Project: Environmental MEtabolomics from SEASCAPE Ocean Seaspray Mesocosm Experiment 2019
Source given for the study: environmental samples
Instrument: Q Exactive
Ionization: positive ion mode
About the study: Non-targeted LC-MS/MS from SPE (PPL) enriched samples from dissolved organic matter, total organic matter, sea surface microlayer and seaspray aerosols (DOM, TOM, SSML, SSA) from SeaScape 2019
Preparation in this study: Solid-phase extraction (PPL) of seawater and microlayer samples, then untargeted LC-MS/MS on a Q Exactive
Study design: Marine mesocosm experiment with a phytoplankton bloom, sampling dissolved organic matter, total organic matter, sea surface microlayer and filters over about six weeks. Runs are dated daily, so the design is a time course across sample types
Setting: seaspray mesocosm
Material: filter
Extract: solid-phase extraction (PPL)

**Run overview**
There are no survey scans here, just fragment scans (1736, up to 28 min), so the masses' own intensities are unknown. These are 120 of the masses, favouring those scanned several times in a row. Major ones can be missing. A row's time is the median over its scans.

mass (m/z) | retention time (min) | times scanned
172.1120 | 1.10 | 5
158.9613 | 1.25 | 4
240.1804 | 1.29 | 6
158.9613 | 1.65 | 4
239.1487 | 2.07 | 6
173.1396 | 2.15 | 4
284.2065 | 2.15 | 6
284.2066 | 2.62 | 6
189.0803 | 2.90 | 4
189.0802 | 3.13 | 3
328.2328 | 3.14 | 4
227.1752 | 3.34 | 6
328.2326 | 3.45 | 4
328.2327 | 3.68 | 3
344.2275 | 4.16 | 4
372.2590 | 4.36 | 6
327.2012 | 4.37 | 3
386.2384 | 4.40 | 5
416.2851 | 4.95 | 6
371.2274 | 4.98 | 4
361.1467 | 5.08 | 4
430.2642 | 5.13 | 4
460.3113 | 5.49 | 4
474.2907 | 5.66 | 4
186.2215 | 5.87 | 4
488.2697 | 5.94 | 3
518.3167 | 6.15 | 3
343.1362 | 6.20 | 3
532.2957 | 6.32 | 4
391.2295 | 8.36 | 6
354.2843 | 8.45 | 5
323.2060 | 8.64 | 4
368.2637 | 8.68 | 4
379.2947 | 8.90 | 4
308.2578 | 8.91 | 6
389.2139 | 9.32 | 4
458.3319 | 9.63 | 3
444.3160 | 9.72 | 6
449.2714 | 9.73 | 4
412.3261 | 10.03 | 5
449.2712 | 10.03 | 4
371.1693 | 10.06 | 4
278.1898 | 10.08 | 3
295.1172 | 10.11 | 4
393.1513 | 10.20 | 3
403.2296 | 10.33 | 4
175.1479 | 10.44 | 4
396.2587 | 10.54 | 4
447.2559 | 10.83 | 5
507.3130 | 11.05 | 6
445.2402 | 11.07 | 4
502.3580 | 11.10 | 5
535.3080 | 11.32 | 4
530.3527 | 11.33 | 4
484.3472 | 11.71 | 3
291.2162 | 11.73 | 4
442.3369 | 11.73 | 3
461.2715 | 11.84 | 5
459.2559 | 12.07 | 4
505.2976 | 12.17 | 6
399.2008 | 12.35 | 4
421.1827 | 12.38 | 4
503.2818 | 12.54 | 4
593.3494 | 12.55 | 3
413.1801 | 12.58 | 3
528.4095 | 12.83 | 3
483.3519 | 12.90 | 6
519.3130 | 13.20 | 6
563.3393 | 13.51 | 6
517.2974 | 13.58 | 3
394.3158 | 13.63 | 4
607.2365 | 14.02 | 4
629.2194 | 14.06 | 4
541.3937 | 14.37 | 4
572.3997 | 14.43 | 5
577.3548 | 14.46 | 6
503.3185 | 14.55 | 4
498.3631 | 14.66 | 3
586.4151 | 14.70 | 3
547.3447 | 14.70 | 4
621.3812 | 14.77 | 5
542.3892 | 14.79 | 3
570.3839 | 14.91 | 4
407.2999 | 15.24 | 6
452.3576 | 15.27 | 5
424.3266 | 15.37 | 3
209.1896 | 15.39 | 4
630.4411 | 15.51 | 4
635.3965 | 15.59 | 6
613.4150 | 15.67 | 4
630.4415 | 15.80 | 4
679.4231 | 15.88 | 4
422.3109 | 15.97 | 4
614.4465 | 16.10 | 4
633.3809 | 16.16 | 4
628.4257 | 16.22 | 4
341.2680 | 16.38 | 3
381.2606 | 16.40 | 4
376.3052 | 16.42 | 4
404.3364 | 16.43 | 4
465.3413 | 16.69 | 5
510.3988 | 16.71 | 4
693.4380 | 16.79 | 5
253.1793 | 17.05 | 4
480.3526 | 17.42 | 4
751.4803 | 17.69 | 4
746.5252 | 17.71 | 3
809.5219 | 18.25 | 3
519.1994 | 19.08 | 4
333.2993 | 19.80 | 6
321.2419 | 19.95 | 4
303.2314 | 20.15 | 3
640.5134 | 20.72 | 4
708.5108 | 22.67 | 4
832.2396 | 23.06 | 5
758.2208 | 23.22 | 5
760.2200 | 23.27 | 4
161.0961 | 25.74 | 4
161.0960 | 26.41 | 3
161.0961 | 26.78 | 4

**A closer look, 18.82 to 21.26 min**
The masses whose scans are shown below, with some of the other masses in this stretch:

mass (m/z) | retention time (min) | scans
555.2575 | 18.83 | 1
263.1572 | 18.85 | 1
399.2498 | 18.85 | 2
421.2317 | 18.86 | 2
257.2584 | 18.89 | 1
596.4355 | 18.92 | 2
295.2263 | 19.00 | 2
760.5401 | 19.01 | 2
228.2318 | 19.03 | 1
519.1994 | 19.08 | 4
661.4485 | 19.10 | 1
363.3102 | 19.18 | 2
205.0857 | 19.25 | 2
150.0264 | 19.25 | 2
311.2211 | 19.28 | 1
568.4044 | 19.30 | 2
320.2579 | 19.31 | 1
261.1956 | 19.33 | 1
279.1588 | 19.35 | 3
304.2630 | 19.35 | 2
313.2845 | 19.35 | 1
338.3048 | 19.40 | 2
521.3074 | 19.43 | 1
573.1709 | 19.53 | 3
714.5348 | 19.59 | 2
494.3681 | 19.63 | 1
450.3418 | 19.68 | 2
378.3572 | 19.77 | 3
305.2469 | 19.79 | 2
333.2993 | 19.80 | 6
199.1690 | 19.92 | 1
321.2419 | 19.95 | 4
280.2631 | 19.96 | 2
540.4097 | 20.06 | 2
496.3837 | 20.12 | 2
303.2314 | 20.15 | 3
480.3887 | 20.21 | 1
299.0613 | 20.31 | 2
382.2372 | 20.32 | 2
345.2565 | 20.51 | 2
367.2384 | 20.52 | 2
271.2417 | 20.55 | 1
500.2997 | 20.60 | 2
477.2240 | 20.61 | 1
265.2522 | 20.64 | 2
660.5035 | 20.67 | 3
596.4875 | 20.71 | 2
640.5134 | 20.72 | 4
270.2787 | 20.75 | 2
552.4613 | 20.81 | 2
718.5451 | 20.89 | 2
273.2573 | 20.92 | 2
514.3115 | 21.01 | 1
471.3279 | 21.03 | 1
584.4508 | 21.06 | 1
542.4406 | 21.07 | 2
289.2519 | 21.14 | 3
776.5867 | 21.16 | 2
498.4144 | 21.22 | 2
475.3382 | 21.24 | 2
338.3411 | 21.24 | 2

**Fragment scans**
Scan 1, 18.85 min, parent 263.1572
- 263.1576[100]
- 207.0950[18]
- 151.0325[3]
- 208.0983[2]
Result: Ion C15H23N2S+, likely [M+H]+ of C15H22N2S; structure open.
Chance of each structure for C15H22N2S [M+H]+:
- N,N-dibutyl-1,3-benzothiazol-2-amine, CCCCN(CCCC)c1nc2ccccc2s1 (49%)
- 1-butyl-2-butylsulfanylbenzimidazole, CCCCSc1nc2ccccc2n1CCCC (3%)
- something else (48%)
Assigned peaks:
- 151.0325: C7H7N2S+ (C8H16 lost)
- 207.0950: C11H15N2S+ (C4H8 lost)
- 263.1576: C15H23N2S+ precursor

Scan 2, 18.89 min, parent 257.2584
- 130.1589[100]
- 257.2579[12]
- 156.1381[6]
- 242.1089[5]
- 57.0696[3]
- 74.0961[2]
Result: Ion C15H33N2O+, likely [M+H]+ of C15H32N2O; structure open.
Chance of each structure for C15H32N2O [M+H]+:
- 1,1-dibutyl-3-hexylurea, CCCCCCNC(=O)N(CCCC)CCCC (12%)
- something else (88%)
Assigned peaks:
- 130.1589: C8H20N+ (C7H13NO lost)
- 156.1381: C9H18NO+ (C6H15N lost)
- 257.2579: C15H33N2O+ precursor

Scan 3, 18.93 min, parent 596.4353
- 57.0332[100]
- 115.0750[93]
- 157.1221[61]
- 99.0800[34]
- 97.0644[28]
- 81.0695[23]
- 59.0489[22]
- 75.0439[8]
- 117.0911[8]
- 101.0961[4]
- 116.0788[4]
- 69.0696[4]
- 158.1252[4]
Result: Ion C30H62NO10+, likely [M+NH4]+ of C30H58O10; structure open.
Chance of each structure for C30H58O10 [M+NH4]+:
- C=CCOCC(C)OCC(C)OCC(C)OCC(C)OCC(C)OCC(C)OCC(C)OCC(C)OCC1CO1 (in silico) (18%)
- something else (82%)
Assigned peaks:
- 57.0332: C3H5O+
- 59.0489: C3H7O+
- 75.0439: C3H7O2+
- 81.0695: C6H9+
- 97.0644: C6H9O+
- 99.0800: C6H11O+
- 101.0961: C6H13O+
- 115.0750: C6H11O2+
- 117.0911: C6H13O2+
- 157.1221: C9H17O2+

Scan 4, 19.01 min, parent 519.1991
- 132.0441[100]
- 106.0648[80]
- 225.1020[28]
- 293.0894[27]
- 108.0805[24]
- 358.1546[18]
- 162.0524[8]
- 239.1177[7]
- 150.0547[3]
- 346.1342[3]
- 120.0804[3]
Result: Ion C29H26F3N4O2+, likely [M+H]+ of C29H25F3N4O2; structure open.
Assigned peaks:
- 106.0648: C7H8N+
- 108.0805: C7H10N+
- 132.0441: C8H6NO+
- 162.0524: C7H7F3N+
- 293.0894: C15H12F3N2O+
- 358.1546: C22H20N3O2+ (C7H6F3N lost)

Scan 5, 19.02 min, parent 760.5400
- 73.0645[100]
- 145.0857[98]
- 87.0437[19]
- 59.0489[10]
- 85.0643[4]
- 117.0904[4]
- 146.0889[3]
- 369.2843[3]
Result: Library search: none. Formula: undetermined. Low-mass fragments fit 145.0857 C7H13O3+, 87.0437 C4H7O2+, 73.0645 C4H9O+, 59.0489 C3H7O+.

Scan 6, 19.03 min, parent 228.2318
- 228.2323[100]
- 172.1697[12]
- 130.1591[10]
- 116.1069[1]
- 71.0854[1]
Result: Ion C14H30NO+, likely [M+H]+ of C14H29NO; structure open.
Assigned peaks:
- 71.0854: C5H11+ (C9H19NO lost)
- 116.1069: C6H14NO+ (C8H16 lost)
- 130.1591: C8H20N+ (C6H10O lost)
- 172.1697: C10H22NO+ (C4H8 lost)
- 228.2323: C14H30NO+ precursor

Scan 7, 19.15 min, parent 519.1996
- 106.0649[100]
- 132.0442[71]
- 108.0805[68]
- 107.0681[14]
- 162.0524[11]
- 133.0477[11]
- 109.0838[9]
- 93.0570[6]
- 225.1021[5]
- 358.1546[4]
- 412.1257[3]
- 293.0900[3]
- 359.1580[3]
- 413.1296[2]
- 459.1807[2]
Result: Ion C29H26F3N4O2+, likely [M+H]+ of C29H25F3N4O2; structure open. Class: Benzene and substituted derivatives.
Assigned peaks:
- 106.0649: C7H8N+
- 108.0805: C7H10N+
- 132.0442: C8H6NO+
- 162.0524: C7H7F3N+
- 358.1546: C22H20N3O2+ (C7H6F3N lost)

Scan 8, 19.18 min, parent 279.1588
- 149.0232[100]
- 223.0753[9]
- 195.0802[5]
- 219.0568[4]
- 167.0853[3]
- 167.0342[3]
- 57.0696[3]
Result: [M+H]+ of C16H22O4; a weak lead is Dibutyl phthalate, CCCCOC(=O)c1ccccc1C(=O)OCCCC or something close to it. Class: Benzene and substituted derivatives.
Assigned peaks:
- 149.0232: C8H5O3+ (C8H18O lost)
- 195.0802: C14H11O+

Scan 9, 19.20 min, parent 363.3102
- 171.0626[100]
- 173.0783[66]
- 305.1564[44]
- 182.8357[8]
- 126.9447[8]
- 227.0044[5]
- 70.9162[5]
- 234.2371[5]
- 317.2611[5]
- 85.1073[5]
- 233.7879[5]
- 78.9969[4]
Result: Composition C20H43O5+; not identified further. A better scan would help confirm this.

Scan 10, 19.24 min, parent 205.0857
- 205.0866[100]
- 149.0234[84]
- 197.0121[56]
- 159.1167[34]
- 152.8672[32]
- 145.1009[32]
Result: Ion formula probably C12H13O3+.

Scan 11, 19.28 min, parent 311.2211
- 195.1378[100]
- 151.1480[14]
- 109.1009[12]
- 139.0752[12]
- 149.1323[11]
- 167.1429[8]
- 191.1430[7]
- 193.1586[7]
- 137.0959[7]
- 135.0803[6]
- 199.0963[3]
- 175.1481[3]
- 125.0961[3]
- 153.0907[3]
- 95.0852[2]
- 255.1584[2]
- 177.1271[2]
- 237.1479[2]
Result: Composition C18H31O4+; not identified further.
Assigned peaks:
- 109.1009: C8H13+
- 135.0803: C9H11O+ (C9H20O3 lost)
- 137.0959: C9H13O+ (C9H18O3 lost)
- 139.0752: C8H11O2+ (C10H20O2 lost)
- 149.1323: C11H17+ (C7H14O4 lost)
- 151.1480: C11H19+ (C7H12O4 lost)
- 167.1429: C11H19O+ (C7H12O3 lost)
- 191.1430: C13H19O+ (C5H12O3 lost)
- 193.1586: C13H21O+ (C5H10O3 lost)
- 195.1378: C12H19O2+ (C6H12O2 lost)

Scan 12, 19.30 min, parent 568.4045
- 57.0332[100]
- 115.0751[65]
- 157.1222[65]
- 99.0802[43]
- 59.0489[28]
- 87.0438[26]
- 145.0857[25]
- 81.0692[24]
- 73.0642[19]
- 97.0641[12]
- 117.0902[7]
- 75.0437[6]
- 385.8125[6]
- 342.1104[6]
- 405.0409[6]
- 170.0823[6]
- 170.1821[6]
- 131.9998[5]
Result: Ion C28H58NO10+, likely [M+NH4]+ of C28H54O10; structure open.
Assigned peaks:
- 57.0332: C3H5O+
- 59.0489: C3H7O+
- 73.0642: C4H9O+
- 75.0437: C3H7O2+
- 81.0692: C6H9+
- 87.0438: C4H7O2+
- 97.0641: C6H9O+
- 99.0802: C6H11O+
- 115.0751: C6H11O2+
- 117.0902: C6H13O2+
- 145.0857: C7H13O3+
- 157.1222: C9H17O2+

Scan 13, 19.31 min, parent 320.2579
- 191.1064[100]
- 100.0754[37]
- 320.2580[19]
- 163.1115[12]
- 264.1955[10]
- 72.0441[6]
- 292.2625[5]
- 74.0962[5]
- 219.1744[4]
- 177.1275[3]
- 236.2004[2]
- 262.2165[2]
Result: Composition C20H34NO2+; not identified further.
Assigned peaks:
- 72.0441: C3H6NO+
- 74.0962: C4H12N+
- 100.0754: C5H10NO+
- 163.1115: C11H15O+ (C9H19NO lost)
- 191.1064: C12H15O2+ (C8H19N lost)
- 264.1955: C16H26NO2+ (C4H8 lost)
- 292.2625: C19H34NO+ (CO lost)
- 320.2580: C20H34NO2+ precursor

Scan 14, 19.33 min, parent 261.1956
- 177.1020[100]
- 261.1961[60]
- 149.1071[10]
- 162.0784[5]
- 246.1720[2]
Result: Composition C16H25N2O+; not identified further.
Assigned peaks:
- 149.1071: C9H13N2+ (C7H12O lost)
- 177.1020: C10H13N2O+ (C6H12 lost)
- 261.1961: C16H25N2O+ precursor

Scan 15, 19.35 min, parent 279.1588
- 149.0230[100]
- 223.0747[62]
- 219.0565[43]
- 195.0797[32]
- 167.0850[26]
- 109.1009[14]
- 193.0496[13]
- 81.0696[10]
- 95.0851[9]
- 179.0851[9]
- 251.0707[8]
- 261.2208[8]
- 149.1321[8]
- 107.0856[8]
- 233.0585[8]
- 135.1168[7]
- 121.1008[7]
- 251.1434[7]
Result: Ion C16H23O4+, likely [M+H]+ of C16H22O4; structure open.
Assigned peaks:
- 81.0696: C6H9+ (C10H14O4 lost)
- 95.0851: C7H11+ (C9H12O4 lost)
- 107.0856: C8H11+ (C8H12O4 lost)
- 109.1009: C8H13+ (C8H10O4 lost)
- 121.1008: C9H13+ (C7H10O4 lost)
- 135.1168: C10H15+ (C6H8O4 lost)
- 149.0230: C8H5O3+ (C8H18O lost)
- 149.1321: C11H17+ (C5H6O4 lost)
- 167.0850: C13H11+
- 179.0851: C14H11+
- 193.0496: C10H9O4+ (C6H14 lost)
- 195.0797: C14H11O+

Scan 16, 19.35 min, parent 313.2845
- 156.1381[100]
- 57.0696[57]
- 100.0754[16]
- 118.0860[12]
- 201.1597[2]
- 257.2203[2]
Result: Ion C18H37N2O2+, likely [M+H]+ of C18H36N2O2; structure open.
Chance of each structure for C18H36N2O2 [M+H]+:
- N,N,N',N'-tetrabutyloxamide, CCCCN(CCCC)C(=O)C(=O)N(CCCC)CCCC (10%)
- N,N,N',N'-tetrakis(2-methylpropyl)oxamide, CC(C)CN(CC(C)C)C(=O)C(=O)N(CC(C)C)CC(C)C (7%)
- something else (83%)
Assigned peaks:
- 57.0696: C4H9+
- 100.0754: C5H10NO+
- 118.0860: C5H12NO2+ (C13H25N lost)
- 156.1381: C9H18NO+ (C9H19NO lost)

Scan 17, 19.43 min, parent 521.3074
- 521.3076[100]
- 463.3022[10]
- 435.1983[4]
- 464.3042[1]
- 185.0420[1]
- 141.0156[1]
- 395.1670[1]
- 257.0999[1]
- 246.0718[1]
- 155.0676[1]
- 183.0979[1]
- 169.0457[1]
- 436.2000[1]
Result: Ion C27H46NaO8+, likely [M+Na]+ of C27H46O8; structure open.
Assigned peaks:
- 141.0156: C4H6NaO4+
- 155.0676: C6H12NaO3+
- 183.0979: C8H16NaO3+
- 185.0420: C6H10NaO5+
- 257.0999: C10H18NaO6+
- 395.1670: C18H28NaO8+ (C9H18 lost)
- 435.1983: C21H32NaO8+ (C6H14 lost)
- 463.3022: C25H44NaO6+ (C2H2O2 lost)
- 521.3076: C27H46NaO8+ precursor

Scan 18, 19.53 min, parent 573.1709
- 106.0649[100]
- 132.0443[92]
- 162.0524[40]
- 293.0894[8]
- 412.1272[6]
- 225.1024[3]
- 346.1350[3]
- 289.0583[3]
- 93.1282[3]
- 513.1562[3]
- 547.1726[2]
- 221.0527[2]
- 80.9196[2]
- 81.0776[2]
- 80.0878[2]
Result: [M+H]+ of C29H22F6N4O2; best candidate, uncertain: O=C(Nc1ccc(Cc2ccc(NC(=O)Nc3ccccc3C(F)(F)F)cc2)cc1)Nc1ccccc1C(F)(F)F.
Chance of each structure for C29H22F6N4O2 [M+H]+:
- O=C(Nc1ccc(Cc2ccc(NC(=O)Nc3ccccc3C(F)(F)F)cc2)cc1)Nc1ccccc1C(F)(F)F (56%)
- O=C(Nc1ccc(Cc2ccc(NC(=O)Nc3cccc(C(F)(F)F)c3)cc2)cc1)Nc1cccc(C(F)(F)F)c1 (11%)
- something else (33%)
Assigned peaks:
- 106.0649: C7H8N+
- 162.0524: C7H7F3N+
- 293.0894: C15H12F3N2O+
- 412.1272: C22H17F3N3O2+ (C7H6F3N lost)

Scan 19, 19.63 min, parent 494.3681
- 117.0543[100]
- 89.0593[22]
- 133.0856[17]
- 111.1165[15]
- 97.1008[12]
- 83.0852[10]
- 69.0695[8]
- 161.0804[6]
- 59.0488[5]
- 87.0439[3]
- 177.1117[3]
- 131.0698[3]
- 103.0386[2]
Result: Ion C25H52NO8+, likely [M+NH4]+ of C25H48O8; structure open.
Assigned peaks:
- 59.0488: C3H7O+
- 69.0695: C5H9+
- 83.0852: C6H11+
- 89.0593: C4H9O2+
- 97.1008: C7H13+
- 111.1165: C8H15+
- 117.0543: C5H9O3+
- 133.0856: C6H13O3+
- 161.0804: C7H13O4+

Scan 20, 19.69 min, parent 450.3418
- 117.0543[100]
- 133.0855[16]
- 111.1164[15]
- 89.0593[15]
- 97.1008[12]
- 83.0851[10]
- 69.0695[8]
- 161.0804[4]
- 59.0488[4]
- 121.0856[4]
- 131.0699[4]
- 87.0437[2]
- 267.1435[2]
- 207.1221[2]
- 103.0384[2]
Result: Ion C23H48NO7+, likely [M+NH4]+ of C23H44O7; structure open.
Assigned peaks:
- 69.0695: C5H9+
- 83.0851: C6H11+
- 89.0593: C4H9O2+
- 97.1008: C7H13+
- 111.1164: C8H15+
- 117.0543: C5H9O3+
- 133.0855: C6H13O3+
- 161.0804: C7H13O4+

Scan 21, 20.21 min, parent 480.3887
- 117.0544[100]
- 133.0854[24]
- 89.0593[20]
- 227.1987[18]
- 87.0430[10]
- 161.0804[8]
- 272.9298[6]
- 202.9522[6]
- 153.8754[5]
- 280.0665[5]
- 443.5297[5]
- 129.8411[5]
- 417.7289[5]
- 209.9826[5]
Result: Ion C25H54NO7+, likely [M+NH4]+ of C25H50O7; structure open. A better scan would help confirm this.
Chance of each structure for C25H50O7 [M+NH4]+:
- CCCCCCCCCCCCCCOCCOCCOCCOCCOCC(=O)OC (in silico) (20%)
- something else (80%)
Assigned peaks:
- 87.0430: C4H7O2+
- 117.0544: C5H9O3+
- 161.0804: C7H13O4+

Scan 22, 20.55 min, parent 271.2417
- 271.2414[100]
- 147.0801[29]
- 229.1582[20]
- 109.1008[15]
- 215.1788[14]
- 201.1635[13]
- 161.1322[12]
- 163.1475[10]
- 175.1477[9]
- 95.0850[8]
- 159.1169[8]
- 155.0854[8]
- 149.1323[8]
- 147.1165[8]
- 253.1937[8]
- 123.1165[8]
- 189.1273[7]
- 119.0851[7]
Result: Composition C20H31+; not identified further.
Assigned peaks:
- 95.0850: C7H11+ (C13H20 lost)
- 109.1008: C8H13+ (C12H18 lost)
- 119.0851: C9H11+ (C11H20 lost)
- 123.1165: C9H15+ (C11H16 lost)
- 147.1165: C11H15+ (C9H16 lost)
- 149.1323: C11H17+ (C9H14 lost)
- 159.1169: C12H15+ (C8H16 lost)
- 161.1322: C12H17+ (C8H14 lost)
- 163.1475: C12H19+ (C8H12 lost)
- 175.1477: C13H19+ (C7H12 lost)
- 201.1635: C15H21+ (C5H10 lost)
- 215.1788: C16H23+ (C4H8 lost)
- 271.2414: C20H31+ precursor

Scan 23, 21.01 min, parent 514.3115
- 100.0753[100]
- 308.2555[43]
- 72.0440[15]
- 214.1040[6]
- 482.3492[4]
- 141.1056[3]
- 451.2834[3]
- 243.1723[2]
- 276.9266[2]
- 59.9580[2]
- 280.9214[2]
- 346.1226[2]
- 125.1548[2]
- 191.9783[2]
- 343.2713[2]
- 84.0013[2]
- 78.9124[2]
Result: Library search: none. Formula: undetermined. Low-mass fragments fit 100.0753 C5H10NO+, 72.0440 C3H6NO+.

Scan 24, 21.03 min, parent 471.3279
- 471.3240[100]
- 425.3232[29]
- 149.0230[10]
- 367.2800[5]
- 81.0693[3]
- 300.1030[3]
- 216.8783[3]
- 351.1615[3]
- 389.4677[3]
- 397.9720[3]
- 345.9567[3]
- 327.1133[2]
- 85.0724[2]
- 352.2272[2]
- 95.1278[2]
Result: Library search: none. Ranked ion formulas (unconfirmed): C24H48NaO7+, score 0.09. Mass differences fit CH2O2 to 425.3232. Low-mass fragments fit 81.0693 C6H9+.

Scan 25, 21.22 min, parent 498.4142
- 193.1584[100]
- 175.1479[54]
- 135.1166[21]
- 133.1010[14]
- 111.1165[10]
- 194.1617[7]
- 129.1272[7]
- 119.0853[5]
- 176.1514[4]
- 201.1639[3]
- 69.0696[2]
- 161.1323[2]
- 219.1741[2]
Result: Ion formula probably C29H56NO5+.
Assigned peaks:
- 111.1165: C8H15+
- 119.0853: C9H11+
- 129.1272: C8H17O+
- 133.1010: C10H13+
- 135.1166: C10H15+
- 175.1479: C13H19+
- 193.1584: C13H21O+

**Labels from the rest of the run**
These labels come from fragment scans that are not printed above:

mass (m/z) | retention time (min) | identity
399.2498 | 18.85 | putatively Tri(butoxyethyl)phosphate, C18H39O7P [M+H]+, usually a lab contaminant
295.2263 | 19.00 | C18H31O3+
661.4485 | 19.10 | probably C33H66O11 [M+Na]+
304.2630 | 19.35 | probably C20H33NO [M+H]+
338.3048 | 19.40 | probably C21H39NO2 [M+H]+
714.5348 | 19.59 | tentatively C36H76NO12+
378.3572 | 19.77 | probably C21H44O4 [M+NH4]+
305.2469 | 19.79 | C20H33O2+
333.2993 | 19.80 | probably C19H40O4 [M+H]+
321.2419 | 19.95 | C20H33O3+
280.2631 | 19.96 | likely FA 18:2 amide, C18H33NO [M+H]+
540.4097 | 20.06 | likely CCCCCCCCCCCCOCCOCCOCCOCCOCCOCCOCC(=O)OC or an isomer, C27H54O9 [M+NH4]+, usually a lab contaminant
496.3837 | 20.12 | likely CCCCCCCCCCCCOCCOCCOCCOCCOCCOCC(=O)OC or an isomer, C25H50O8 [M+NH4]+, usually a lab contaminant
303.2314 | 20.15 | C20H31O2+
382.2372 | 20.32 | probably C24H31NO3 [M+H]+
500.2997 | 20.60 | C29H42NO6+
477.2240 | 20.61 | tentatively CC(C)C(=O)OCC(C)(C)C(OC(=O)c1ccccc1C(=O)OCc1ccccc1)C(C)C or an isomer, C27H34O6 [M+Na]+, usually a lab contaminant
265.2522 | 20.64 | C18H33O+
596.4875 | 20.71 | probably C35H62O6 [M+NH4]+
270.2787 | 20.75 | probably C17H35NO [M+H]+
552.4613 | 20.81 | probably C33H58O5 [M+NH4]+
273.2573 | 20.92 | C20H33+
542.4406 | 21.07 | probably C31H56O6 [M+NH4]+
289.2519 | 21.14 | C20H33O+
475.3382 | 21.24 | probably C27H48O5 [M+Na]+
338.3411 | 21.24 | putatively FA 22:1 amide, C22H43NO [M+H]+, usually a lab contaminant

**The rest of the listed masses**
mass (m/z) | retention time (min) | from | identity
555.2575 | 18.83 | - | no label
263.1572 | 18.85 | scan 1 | probably C15H22N2S [M+H]+
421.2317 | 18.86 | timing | probably [M+Na]+ of the molecule that gives 399.2498 (putatively Tri(butoxyethyl)phosphate), usually a lab contaminant
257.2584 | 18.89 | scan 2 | probably C15H32N2O [M+H]+
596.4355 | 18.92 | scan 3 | probably C30H58O10 [M+NH4]+
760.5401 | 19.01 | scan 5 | no label
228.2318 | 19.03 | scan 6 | probably C14H29NO [M+H]+
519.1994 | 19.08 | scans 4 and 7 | probably C29H25F3N4O2 [M+H]+
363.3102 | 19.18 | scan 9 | probably C20H43O5+
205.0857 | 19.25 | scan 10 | tentatively C12H13O3+
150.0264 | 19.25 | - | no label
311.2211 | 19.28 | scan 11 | C18H31O4+
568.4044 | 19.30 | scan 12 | probably C28H54O10 [M+NH4]+
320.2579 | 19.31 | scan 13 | C20H34NO2+
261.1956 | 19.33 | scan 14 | C16H25N2O+
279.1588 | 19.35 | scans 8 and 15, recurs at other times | tentatively Dibutyl phthalate or an isomer, C16H22O4 [M+H]+, usually a lab contaminant (perhaps background, or a peak's tail)
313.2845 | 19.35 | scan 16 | probably C18H36N2O2 [M+H]+
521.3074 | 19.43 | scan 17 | probably C27H46O8 [M+Na]+
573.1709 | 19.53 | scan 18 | tentatively O=C(Nc1ccc(Cc2ccc(NC(=O)Nc3ccccc3C(F)(F)F)cc2)cc1)Nc1ccccc1C(F)(F)F, C29H22F6N4O2 [M+H]+
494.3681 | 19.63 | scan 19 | probably C25H48O8 [M+NH4]+
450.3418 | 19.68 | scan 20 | probably C23H44O7 [M+NH4]+
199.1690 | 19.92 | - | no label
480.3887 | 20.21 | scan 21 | probably C25H50O7 [M+NH4]+
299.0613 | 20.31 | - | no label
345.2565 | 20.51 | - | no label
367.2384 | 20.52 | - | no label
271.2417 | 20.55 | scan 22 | C20H31+
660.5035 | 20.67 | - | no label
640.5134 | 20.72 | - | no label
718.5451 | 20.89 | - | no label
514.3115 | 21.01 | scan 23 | no label
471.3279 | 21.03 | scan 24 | no label
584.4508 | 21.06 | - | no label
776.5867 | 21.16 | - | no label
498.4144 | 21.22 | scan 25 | tentatively C29H56NO5+

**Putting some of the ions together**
- At 18.85 min, 2 masses probably come from one molecule, putatively Tri(butoxyethyl)phosphate (C18H39O7P), usually a lab contaminant: 399.2498 [M+H]+ and 421.2317 [M+Na]+.